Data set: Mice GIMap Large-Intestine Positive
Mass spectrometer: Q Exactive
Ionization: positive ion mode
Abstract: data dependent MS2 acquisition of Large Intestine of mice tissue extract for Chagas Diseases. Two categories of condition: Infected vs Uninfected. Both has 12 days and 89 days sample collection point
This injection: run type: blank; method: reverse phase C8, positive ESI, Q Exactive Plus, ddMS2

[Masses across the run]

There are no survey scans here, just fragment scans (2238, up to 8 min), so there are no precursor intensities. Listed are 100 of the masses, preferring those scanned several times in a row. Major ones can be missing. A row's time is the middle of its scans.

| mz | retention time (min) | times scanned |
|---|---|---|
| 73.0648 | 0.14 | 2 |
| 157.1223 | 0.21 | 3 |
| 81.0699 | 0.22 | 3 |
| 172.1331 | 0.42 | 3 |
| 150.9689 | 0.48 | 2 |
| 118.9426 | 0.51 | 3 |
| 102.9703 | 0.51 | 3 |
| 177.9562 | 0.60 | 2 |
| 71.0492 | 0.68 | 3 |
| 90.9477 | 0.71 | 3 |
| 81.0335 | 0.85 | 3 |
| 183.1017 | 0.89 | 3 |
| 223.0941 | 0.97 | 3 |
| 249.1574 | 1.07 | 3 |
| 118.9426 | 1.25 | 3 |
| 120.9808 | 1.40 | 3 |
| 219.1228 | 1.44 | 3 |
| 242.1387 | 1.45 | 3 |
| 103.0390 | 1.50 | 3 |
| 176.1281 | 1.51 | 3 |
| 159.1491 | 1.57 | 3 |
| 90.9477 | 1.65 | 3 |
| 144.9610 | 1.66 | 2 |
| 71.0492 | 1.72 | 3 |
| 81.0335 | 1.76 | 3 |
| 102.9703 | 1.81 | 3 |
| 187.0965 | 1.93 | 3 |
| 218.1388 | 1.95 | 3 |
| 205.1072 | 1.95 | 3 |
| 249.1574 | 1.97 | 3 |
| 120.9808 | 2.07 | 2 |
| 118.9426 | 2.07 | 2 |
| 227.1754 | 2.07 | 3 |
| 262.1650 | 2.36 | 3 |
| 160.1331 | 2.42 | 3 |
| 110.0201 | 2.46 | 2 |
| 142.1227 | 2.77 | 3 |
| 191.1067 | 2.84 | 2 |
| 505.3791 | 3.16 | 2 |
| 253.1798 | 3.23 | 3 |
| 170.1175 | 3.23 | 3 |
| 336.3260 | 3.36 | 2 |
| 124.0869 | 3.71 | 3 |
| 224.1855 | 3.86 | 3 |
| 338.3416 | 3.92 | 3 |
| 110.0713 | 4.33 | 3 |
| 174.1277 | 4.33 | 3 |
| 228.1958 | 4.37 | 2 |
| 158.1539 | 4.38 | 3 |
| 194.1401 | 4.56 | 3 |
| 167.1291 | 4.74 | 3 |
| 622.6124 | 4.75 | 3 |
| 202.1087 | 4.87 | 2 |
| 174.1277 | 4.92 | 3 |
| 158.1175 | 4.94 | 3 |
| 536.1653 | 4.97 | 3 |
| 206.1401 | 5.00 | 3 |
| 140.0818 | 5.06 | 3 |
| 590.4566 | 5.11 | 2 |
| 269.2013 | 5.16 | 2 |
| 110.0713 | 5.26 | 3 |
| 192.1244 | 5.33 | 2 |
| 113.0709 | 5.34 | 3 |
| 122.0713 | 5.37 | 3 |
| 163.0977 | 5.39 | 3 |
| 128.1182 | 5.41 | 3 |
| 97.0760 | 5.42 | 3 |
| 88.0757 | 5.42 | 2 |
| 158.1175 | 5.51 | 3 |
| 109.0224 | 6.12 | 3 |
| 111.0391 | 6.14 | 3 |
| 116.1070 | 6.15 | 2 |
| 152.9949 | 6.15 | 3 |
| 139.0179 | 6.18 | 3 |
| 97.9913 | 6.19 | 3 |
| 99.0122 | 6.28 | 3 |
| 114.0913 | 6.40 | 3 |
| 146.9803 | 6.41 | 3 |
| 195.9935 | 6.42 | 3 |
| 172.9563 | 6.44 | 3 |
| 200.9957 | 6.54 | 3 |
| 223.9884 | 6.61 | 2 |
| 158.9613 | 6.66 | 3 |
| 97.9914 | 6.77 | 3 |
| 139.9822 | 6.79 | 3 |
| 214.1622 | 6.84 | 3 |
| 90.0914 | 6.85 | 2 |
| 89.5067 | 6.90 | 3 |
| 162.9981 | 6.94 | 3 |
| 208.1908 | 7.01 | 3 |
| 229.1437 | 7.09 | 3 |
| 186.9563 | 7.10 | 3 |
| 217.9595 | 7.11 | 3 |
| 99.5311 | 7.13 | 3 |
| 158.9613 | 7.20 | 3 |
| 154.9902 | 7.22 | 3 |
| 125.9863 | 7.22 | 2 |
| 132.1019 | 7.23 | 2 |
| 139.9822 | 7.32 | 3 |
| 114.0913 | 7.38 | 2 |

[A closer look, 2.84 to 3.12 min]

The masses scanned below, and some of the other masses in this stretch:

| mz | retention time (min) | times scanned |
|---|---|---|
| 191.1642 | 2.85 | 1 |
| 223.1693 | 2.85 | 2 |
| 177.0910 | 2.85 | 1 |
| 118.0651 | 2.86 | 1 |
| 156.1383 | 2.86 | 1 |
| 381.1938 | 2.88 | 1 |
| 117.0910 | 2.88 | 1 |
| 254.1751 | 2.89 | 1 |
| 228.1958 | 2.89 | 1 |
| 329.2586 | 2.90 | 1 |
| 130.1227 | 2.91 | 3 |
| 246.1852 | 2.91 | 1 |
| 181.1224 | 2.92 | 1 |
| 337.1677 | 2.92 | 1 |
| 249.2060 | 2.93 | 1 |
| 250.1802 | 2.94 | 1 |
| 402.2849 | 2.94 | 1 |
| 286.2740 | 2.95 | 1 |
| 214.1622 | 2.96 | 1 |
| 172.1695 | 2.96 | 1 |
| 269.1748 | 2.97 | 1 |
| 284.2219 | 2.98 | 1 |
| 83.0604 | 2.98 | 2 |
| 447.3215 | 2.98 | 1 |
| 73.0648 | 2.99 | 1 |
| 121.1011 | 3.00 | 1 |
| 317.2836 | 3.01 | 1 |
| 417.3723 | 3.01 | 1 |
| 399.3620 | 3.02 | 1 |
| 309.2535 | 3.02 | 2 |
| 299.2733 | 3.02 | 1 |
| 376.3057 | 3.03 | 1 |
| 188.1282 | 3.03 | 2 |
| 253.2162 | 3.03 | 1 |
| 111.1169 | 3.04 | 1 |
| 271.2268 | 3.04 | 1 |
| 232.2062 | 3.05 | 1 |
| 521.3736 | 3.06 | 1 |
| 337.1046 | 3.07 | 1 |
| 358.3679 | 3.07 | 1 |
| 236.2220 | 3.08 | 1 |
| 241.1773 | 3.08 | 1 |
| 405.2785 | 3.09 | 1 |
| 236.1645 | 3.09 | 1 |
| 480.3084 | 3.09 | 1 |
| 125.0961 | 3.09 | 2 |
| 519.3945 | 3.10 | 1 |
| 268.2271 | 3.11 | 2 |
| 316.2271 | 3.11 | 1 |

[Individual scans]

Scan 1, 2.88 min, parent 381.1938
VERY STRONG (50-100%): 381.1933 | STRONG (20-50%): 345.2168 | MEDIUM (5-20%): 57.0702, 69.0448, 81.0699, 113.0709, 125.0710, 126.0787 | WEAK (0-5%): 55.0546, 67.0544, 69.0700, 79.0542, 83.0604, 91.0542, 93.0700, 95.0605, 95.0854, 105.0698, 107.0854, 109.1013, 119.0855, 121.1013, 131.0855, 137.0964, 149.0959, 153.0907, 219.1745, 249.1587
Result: Precursor loses HCl to 345.2168. By mass alone: 149.0959 C10H13O+, 137.0964 C9H13O+, 131.0855 C10H11+, 125.0710 C6H9N2O+, 121.1013 C9H13+, 119.0855 C9H11+, 113.0709 C5H9N2O+, 109.1013 C8H13+, 107.0854 C8H11+, 105.0698 C8H9+, 95.0854 C7H11+, 95.0605 C5H7N2+, 93.0700 C7H9+, 91.0542 C7H7+, 83.0604 C4H7N2+, 81.0699 C6H9+, 79.0542 C6H7+, 69.0700 C5H9+, 69.0448 C3H5N2+, 67.0544 C5H7+, 57.0702 C4H9+, 55.0546 C4H7+. Candidate ion formulas, none certain: C20H30ClN2O3+, score 0.09.

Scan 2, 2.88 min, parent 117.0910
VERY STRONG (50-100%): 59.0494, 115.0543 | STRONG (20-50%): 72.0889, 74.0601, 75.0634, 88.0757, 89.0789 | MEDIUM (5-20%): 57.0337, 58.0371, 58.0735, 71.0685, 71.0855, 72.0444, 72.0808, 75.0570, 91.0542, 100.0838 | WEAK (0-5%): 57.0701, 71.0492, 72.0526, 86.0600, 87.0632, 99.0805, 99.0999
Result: Composition C6H13O2+; not identified further.

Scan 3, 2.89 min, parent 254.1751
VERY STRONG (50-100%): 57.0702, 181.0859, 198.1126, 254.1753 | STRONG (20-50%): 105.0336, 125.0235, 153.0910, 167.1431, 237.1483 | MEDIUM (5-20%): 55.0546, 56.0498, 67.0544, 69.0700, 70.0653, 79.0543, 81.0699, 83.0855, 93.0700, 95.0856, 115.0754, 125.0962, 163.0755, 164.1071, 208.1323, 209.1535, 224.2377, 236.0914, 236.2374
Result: Composition C14H24NO3+; not identified further.
Peak assignments: 254.1753 C14H24NO3+ precursor; 237.1483 C14H21O3+; 209.1535 C13H21O2+; 208.1323 C12H18NO2+; 198.1126 C10H16NO3+; 181.0859 C10H13O3+; 167.1431 C11H19O+; 164.1071 C10H14NO+; 153.0910 C9H13O2+; 125.0962 C8H13O+; 125.0235 C6H5O3+; 115.0754 C6H11O2+; 105.0336 C7H5O+; 95.0856 C7H11+; 93.0700 C7H9+; 83.0855 C6H11+; 81.0699 C6H9+; 79.0543 C6H7+; 70.0653 C4H8N+; 69.0700 C5H9+; 67.0544 C5H7+; 57.0702 C4H9+; 56.0498 C3H6N+; 55.0546 C4H7+

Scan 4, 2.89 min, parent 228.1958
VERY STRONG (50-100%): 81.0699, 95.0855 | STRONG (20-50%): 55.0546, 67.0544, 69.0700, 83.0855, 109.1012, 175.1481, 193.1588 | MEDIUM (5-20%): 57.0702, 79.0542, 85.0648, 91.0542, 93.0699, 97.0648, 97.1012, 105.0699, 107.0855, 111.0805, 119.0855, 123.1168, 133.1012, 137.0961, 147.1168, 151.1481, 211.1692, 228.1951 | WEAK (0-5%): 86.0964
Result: Composition C13H26NO2+; not identified further.
Peak assignments: 228.1951 C13H26NO2+ precursor; 211.1692 C13H23O2+; 193.1588 C13H21O+; 175.1481 C13H19+; 151.1481 C11H19+; 147.1168 C11H15+; 133.1012 C10H13+; 123.1168 C9H15+; 119.0855 C9H11+; 111.0805 C7H11O+; 109.1012 C8H13+; 107.0855 C8H11+; 105.0699 C8H9+; 97.1012 C7H13+; 97.0648 C6H9O+; 95.0855 C7H11+; 93.0699 C7H9+; 91.0542 C7H7+; 86.0964 C5H12N+; 85.0648 C5H9O+; 83.0855 C6H11+; 81.0699 C6H9+; 79.0542 C6H7+; 69.0700 C5H9+; 67.0544 C5H7+; 57.0702 C4H9+; 55.0546 C4H7+

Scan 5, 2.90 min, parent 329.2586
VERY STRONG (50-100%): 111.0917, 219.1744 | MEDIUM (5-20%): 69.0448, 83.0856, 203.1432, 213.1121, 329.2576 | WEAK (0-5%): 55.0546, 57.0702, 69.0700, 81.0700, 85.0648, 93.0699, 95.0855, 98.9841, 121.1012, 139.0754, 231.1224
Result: Likely formula C21H32N2O ([M+H]+, ion C21H33N2O+).
Peak assignments: 329.2576 C21H33N2O+ precursor; 219.1744 C15H23O+; 203.1432 C14H19O+; 111.0917 C6H11N2+; 85.0648 C5H9O+; 83.0856 C6H11+; 69.0448 C3H5N2+

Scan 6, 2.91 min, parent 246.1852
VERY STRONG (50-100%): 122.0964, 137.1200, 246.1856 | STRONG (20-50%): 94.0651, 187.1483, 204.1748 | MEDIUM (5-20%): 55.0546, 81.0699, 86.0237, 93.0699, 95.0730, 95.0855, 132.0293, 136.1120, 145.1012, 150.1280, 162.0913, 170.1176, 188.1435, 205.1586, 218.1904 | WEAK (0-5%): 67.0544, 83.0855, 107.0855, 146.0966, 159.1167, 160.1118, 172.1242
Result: Likely formula C16H23NO ([M+H]+, ion C16H24NO+).
Peak assignments: 246.1856 C16H24NO+ precursor; 218.1904 C15H24N+; 205.1586 C14H21O+; 204.1748 C14H22N+; 188.1435 C13H18N+; 187.1483 C14H19+; 162.0913 C10H12NO+; 160.1118 C11H14N+; 159.1167 C12H15+; 150.1280 C10H16N+; 146.0966 C10H12N+; 145.1012 C11H13+; 136.1120 C9H14N+; 122.0964 C8H12N+; 107.0855 C8H11+; 95.0855 C7H11+; 94.0651 C6H8N+; 93.0699 C7H9+; 83.0855 C6H11+; 81.0699 C6H9+; 67.0544 C5H7+; 55.0546 C4H7+

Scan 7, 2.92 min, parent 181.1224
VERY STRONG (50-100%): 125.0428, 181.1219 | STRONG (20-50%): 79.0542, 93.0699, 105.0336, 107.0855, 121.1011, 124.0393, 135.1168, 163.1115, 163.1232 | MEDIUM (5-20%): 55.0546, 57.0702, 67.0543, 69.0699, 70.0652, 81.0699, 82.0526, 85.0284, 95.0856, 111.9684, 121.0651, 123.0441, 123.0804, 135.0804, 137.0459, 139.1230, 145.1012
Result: Precursor loses H2O to 163.1115, CH2O2 to 135.1168, C2H6O to 135.0804, C2H4O2 to 121.1011. By mass alone: 163.1115 C11H15O+, 139.1230 C8H15N2+, 135.1168 C10H15+, 135.0804 C9H11O+, 123.0804 C8H11O+, 123.0441 C7H7O2+, 121.1011 C9H13+, 121.0651 C8H9O+, 107.0855 C8H11+, 95.0856 C7H11+, 93.0699 C7H9+, 85.0284 C4H5O2+, 81.0699 C6H9+, 79.0542 C6H7+, 69.0699 C5H9+, 67.0543 C5H7+, 57.0702 C4H9+, 55.0546 C4H7+.

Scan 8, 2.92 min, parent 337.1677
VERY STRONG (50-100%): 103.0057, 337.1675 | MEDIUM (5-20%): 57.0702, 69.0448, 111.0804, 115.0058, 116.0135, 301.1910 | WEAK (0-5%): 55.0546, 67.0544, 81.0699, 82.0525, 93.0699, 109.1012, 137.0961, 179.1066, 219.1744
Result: Ion formula probably C18H26ClN2O2+.
Peak assignments: 337.1675 C18H26ClN2O2+ precursor; 301.1910 C18H25N2O2+; 115.0058 C4H4ClN2+; 111.0804 C7H11O+; 103.0057 C3H4ClN2+; 69.0448 C3H5N2+; 57.0702 C4H9+

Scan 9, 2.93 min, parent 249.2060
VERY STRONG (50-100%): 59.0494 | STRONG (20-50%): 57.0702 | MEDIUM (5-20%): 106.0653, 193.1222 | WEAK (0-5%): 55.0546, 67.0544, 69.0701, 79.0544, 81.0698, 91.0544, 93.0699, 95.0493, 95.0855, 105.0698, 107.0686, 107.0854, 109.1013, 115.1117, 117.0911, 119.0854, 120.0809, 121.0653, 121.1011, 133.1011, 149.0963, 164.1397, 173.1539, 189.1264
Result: Likely formula C13H28O4 ([M+H]+, ion C13H29O4+). Class: Organooxygen compounds.
Peak assignments: 115.1117 C7H15O+; 59.0494 C3H7O+; 57.0702 C4H9+
Chance of each structure for C13H28O4 [M+H]+: 2-[2-(2-butoxypropoxy)propoxy]propan-1-ol, CCCCOC(C)COC(C)COC(C)CO 0.06; 3-[3-(3-butoxypropoxy)propoxy]propan-1-ol, CCCCOCCCOCCCOCCCO 0.06; none of these 0.88

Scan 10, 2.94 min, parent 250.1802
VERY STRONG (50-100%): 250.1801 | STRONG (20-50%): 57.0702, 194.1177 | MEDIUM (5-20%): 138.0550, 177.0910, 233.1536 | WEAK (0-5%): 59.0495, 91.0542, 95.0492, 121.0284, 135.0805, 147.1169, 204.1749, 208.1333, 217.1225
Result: Tentatively 3,5-ditert-butyl-4-hydroxybenzamide, CC(C)(C)c1cc(C(N)=O)cc(C(C)(C)C)c1O (C15H23NO2, [M+H]+). Class: Benzene and substituted derivatives.
Peak assignments: 250.1801 C15H24NO2+ precursor; 233.1536 C15H21O2+; 208.1333 C12H18NO2+; 194.1177 C11H16NO2+; 177.0910 C11H13O2+; 138.0550 C7H8NO2+; 135.0805 C9H11O+; 121.0284 C7H5O2+; 91.0542 C7H7+; 57.0702 C4H9+
Chance of each structure for C15H23NO2 [M+H]+: 3,5-ditert-butyl-4-hydroxybenzamide, CC(C)(C)c1cc(C(N)=O)cc(C(C)(C)C)c1O 0.60; 2,3-ditert-butyl-4-hydroxybenzamide, CC(C)(C)c1c(O)ccc(C(N)=O)c1C(C)(C)C 0.04; none of these 0.36

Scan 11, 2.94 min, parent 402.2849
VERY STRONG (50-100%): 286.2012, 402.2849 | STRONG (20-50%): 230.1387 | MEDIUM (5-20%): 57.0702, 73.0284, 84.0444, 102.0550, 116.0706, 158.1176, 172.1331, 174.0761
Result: Ion formula probably C21H40NO6+.
Peak assignments: 402.2849 C21H40NO6+ precursor; 286.2012 C15H28NO4+; 230.1387 C11H20NO4+; 174.0761 C7H12NO4+; 172.1331 C9H18NO2+; 158.1176 C8H16NO2+; 116.0706 C5H10NO2+; 102.0550 C4H8NO2+; 84.0444 C4H6NO+; 73.0284 C3H5O2+; 57.0702 C4H9+

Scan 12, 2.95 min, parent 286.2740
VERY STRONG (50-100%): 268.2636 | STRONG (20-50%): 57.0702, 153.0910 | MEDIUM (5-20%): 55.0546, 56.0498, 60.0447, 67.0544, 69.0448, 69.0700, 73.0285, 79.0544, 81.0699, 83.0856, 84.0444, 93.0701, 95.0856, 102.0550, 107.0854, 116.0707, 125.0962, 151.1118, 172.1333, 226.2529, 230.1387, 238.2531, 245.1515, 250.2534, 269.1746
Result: Likely formula C17H35NO2 ([M+H]+, ion C17H36NO2+).
Peak assignments: 268.2636 C17H34NO+; 250.2534 C17H32N+; 238.2531 C16H32N+; 226.2529 C15H32N+; 172.1333 C9H18NO2+; 151.1118 C10H15O+; 125.0962 C8H13O+; 116.0707 C5H10NO2+; 107.0854 C8H11+; 102.0550 C4H8NO2+; 95.0856 C7H11+; 93.0701 C7H9+; 84.0444 C4H6NO+; 83.0856 C6H11+; 81.0699 C6H9+; 79.0544 C6H7+; 73.0285 C3H5O2+; 69.0700 C5H9+; 67.0544 C5H7+; 60.0447 C2H6NO+; 57.0702 C4H9+; 56.0498 C3H6N+; 55.0546 C4H7+

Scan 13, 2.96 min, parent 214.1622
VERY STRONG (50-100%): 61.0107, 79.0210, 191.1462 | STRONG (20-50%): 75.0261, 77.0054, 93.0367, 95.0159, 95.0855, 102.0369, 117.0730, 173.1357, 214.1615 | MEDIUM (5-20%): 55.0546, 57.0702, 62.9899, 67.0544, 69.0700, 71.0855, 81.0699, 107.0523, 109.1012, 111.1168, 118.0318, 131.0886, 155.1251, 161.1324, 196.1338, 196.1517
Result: Ion formula probably C12H24NS+. This spectrum alone may not be enough to confirm it.
Peak assignments: 214.1615 C12H24NS+ precursor; 173.1357 C10H21S+; 131.0886 C7H15S+; 117.0730 C6H13S+; 111.1168 C8H15+; 109.1012 C8H13+; 102.0369 C4H8NS+; 95.0855 C7H11+; 81.0699 C6H9+; 75.0261 C3H7S+; 71.0855 C5H11+; 69.0700 C5H9+; 67.0544 C5H7+; 61.0107 C2H5S+; 57.0702 C4H9+; 55.0546 C4H7+

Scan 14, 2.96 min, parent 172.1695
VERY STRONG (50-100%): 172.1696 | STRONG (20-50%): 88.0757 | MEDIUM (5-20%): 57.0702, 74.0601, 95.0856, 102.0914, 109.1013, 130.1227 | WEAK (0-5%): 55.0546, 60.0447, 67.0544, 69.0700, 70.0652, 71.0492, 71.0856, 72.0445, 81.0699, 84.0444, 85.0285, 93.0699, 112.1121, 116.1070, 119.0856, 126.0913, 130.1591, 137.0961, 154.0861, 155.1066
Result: Tentatively Decanamide, CCCCCCCCCC(N)=O (C10H21NO, [M+H]+). Class: Fatty Acyls.
Peak assignments: 172.1696 C10H22NO+ precursor; 130.1591 C8H20N+; 130.1227 C7H16NO+; 116.1070 C6H14NO+; 112.1121 C7H14N+; 109.1013 C8H13+; 102.0914 C5H12NO+; 95.0856 C7H11+; 93.0699 C7H9+; 88.0757 C4H10NO+; 81.0699 C6H9+; 74.0601 C3H8NO+; 72.0445 C3H6NO+; 71.0856 C5H11+; 71.0492 C4H7O+; 70.0652 C4H8N+; 69.0700 C5H9+; 67.0544 C5H7+; 60.0447 C2H6NO+; 57.0702 C4H9+; 55.0546 C4H7+
Chance of each structure for C10H21NO [M+H]+: Decanamide, CCCCCCCCCC(N)=O 0.69; none of these 0.31

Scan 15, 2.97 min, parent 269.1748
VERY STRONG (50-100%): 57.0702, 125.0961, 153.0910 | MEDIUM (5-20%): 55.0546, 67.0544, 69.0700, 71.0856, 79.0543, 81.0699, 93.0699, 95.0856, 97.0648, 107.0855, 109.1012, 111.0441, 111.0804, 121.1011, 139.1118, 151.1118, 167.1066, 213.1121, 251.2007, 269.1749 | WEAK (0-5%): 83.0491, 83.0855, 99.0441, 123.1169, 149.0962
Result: Composition C15H25O4+; not identified further.
Peak assignments: 269.1749 C15H25O4+ precursor; 213.1121 C11H17O4+; 167.1066 C10H15O2+; 153.0910 C9H13O2+; 151.1118 C10H15O+; 139.1118 C9H15O+; 125.0961 C8H13O+; 123.1169 C9H15+; 121.1011 C9H13+; 111.0804 C7H11O+; 111.0441 C6H7O2+; 109.1012 C8H13+; 107.0855 C8H11+; 97.0648 C6H9O+; 95.0856 C7H11+; 93.0699 C7H9+; 81.0699 C6H9+; 79.0543 C6H7+; 71.0856 C5H11+; 69.0700 C5H9+; 67.0544 C5H7+; 57.0702 C4H9+; 55.0546 C4H7+

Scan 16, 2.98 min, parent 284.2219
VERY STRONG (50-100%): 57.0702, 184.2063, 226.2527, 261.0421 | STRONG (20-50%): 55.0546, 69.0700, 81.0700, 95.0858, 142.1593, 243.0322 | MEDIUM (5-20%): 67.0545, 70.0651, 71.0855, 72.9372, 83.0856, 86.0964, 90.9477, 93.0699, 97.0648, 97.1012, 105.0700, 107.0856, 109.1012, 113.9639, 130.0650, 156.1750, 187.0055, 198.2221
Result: Ion formula probably C16H30NO3+.
Peak assignments: 198.2221 C13H28N+; 184.2063 C12H26N+; 156.1750 C10H22N+; 142.1593 C9H20N+; 130.0650 C9H8N+; 109.1012 C8H13+; 107.0856 C8H11+; 105.0700 C8H9+; 97.1012 C7H13+; 97.0648 C6H9O+; 95.0858 C7H11+; 93.0699 C7H9+; 86.0964 C5H12N+; 83.0856 C6H11+; 81.0700 C6H9+; 71.0855 C5H11+; 70.0651 C4H8N+; 69.0700 C5H9+; 67.0545 C5H7+; 57.0702 C4H9+; 55.0546 C4H7+

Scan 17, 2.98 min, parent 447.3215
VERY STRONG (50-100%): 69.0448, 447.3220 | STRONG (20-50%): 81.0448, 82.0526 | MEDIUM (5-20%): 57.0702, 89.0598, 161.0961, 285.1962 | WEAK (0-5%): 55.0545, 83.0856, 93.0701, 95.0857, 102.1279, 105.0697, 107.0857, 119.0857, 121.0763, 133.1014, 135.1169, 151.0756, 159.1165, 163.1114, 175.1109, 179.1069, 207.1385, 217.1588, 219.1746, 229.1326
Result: Ion formula probably C26H43N2O4+.
Peak assignments: 447.3220 C26H43N2O4+ precursor; 285.1962 C18H25N2O+; 219.1746 C15H23O+; 217.1588 C15H21O+; 207.1385 C13H19O2+; 163.1114 C11H15O+; 161.0961 C11H13O+; 159.1165 C12H15+; 151.0756 C9H11O2+; 81.0448 C4H5N2+; 69.0448 C3H5N2+; 57.0702 C4H9+; 55.0545 C4H7+

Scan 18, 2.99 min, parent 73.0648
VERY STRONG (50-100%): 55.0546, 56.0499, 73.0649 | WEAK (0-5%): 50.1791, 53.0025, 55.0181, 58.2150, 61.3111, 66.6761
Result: Ion formula probably C4H9O+. May be an in-source fragment.

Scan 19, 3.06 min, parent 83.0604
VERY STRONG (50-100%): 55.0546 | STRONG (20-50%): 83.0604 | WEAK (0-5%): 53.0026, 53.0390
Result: Composition C4H7N2+; not identified further. A better scan would help confirm this.

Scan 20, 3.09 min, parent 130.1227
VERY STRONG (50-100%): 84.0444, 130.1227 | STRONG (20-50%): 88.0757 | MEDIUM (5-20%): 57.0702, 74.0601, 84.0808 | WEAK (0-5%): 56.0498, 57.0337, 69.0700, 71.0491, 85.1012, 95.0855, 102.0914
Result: Composition C7H16NO+; not identified further.

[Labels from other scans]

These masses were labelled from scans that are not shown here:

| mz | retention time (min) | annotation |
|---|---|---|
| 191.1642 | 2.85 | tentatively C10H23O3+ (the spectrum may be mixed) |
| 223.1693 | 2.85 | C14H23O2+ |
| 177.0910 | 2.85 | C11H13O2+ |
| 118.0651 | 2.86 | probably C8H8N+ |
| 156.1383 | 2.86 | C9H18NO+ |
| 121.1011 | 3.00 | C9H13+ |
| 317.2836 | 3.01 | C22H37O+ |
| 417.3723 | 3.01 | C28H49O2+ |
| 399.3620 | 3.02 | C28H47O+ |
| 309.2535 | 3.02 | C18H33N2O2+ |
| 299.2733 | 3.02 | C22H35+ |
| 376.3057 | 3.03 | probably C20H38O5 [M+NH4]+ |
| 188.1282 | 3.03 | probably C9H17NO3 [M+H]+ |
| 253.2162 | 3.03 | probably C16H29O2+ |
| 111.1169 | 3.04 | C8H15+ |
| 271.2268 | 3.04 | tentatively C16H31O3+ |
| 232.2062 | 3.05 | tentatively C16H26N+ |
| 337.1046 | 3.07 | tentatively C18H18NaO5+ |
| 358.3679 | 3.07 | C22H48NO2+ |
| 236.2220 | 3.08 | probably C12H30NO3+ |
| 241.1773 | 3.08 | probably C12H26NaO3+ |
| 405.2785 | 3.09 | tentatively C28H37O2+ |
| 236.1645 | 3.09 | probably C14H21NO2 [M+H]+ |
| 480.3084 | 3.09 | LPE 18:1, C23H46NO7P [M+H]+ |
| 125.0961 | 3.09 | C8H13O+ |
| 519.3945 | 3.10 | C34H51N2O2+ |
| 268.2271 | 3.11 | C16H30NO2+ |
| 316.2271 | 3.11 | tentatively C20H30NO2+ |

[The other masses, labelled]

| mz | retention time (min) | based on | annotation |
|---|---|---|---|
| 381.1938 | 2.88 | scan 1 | not assigned |
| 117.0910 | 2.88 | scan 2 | probably C6H13O2+ |
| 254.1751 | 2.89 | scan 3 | C14H24NO3+ |
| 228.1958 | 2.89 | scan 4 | C13H26NO2+ |
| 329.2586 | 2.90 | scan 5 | probably C21H32N2O [M+H]+ |
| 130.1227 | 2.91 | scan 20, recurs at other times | probably C7H16NO+ (perhaps background, or a peak's tail) |
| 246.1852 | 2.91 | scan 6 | probably C16H23NO [M+H]+ |
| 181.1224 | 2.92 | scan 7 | not assigned |
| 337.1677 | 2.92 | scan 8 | tentatively C18H26ClN2O2+ |
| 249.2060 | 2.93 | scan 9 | probably C13H28O4 [M+H]+ |
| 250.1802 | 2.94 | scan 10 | tentatively 3,5-ditert-butyl-4-hydroxybenzamide, C15H23NO2 [M+H]+, usually a lab contaminant |
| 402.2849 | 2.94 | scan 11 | tentatively C21H40NO6+ |
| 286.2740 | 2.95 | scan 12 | probably C17H35NO2 [M+H]+ |
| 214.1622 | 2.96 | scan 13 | tentatively C12H24NS+ |
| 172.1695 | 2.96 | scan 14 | tentatively Decanamide, C10H21NO [M+H]+ |
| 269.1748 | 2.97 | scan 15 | C15H25O4+ |
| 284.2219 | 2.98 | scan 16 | tentatively C16H30NO3+ |
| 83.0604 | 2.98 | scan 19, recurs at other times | probably C4H7N2+ (perhaps background, or a peak's tail) |
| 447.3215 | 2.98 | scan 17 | tentatively C26H43N2O4+ |
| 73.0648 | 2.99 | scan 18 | tentatively C4H9O+ |
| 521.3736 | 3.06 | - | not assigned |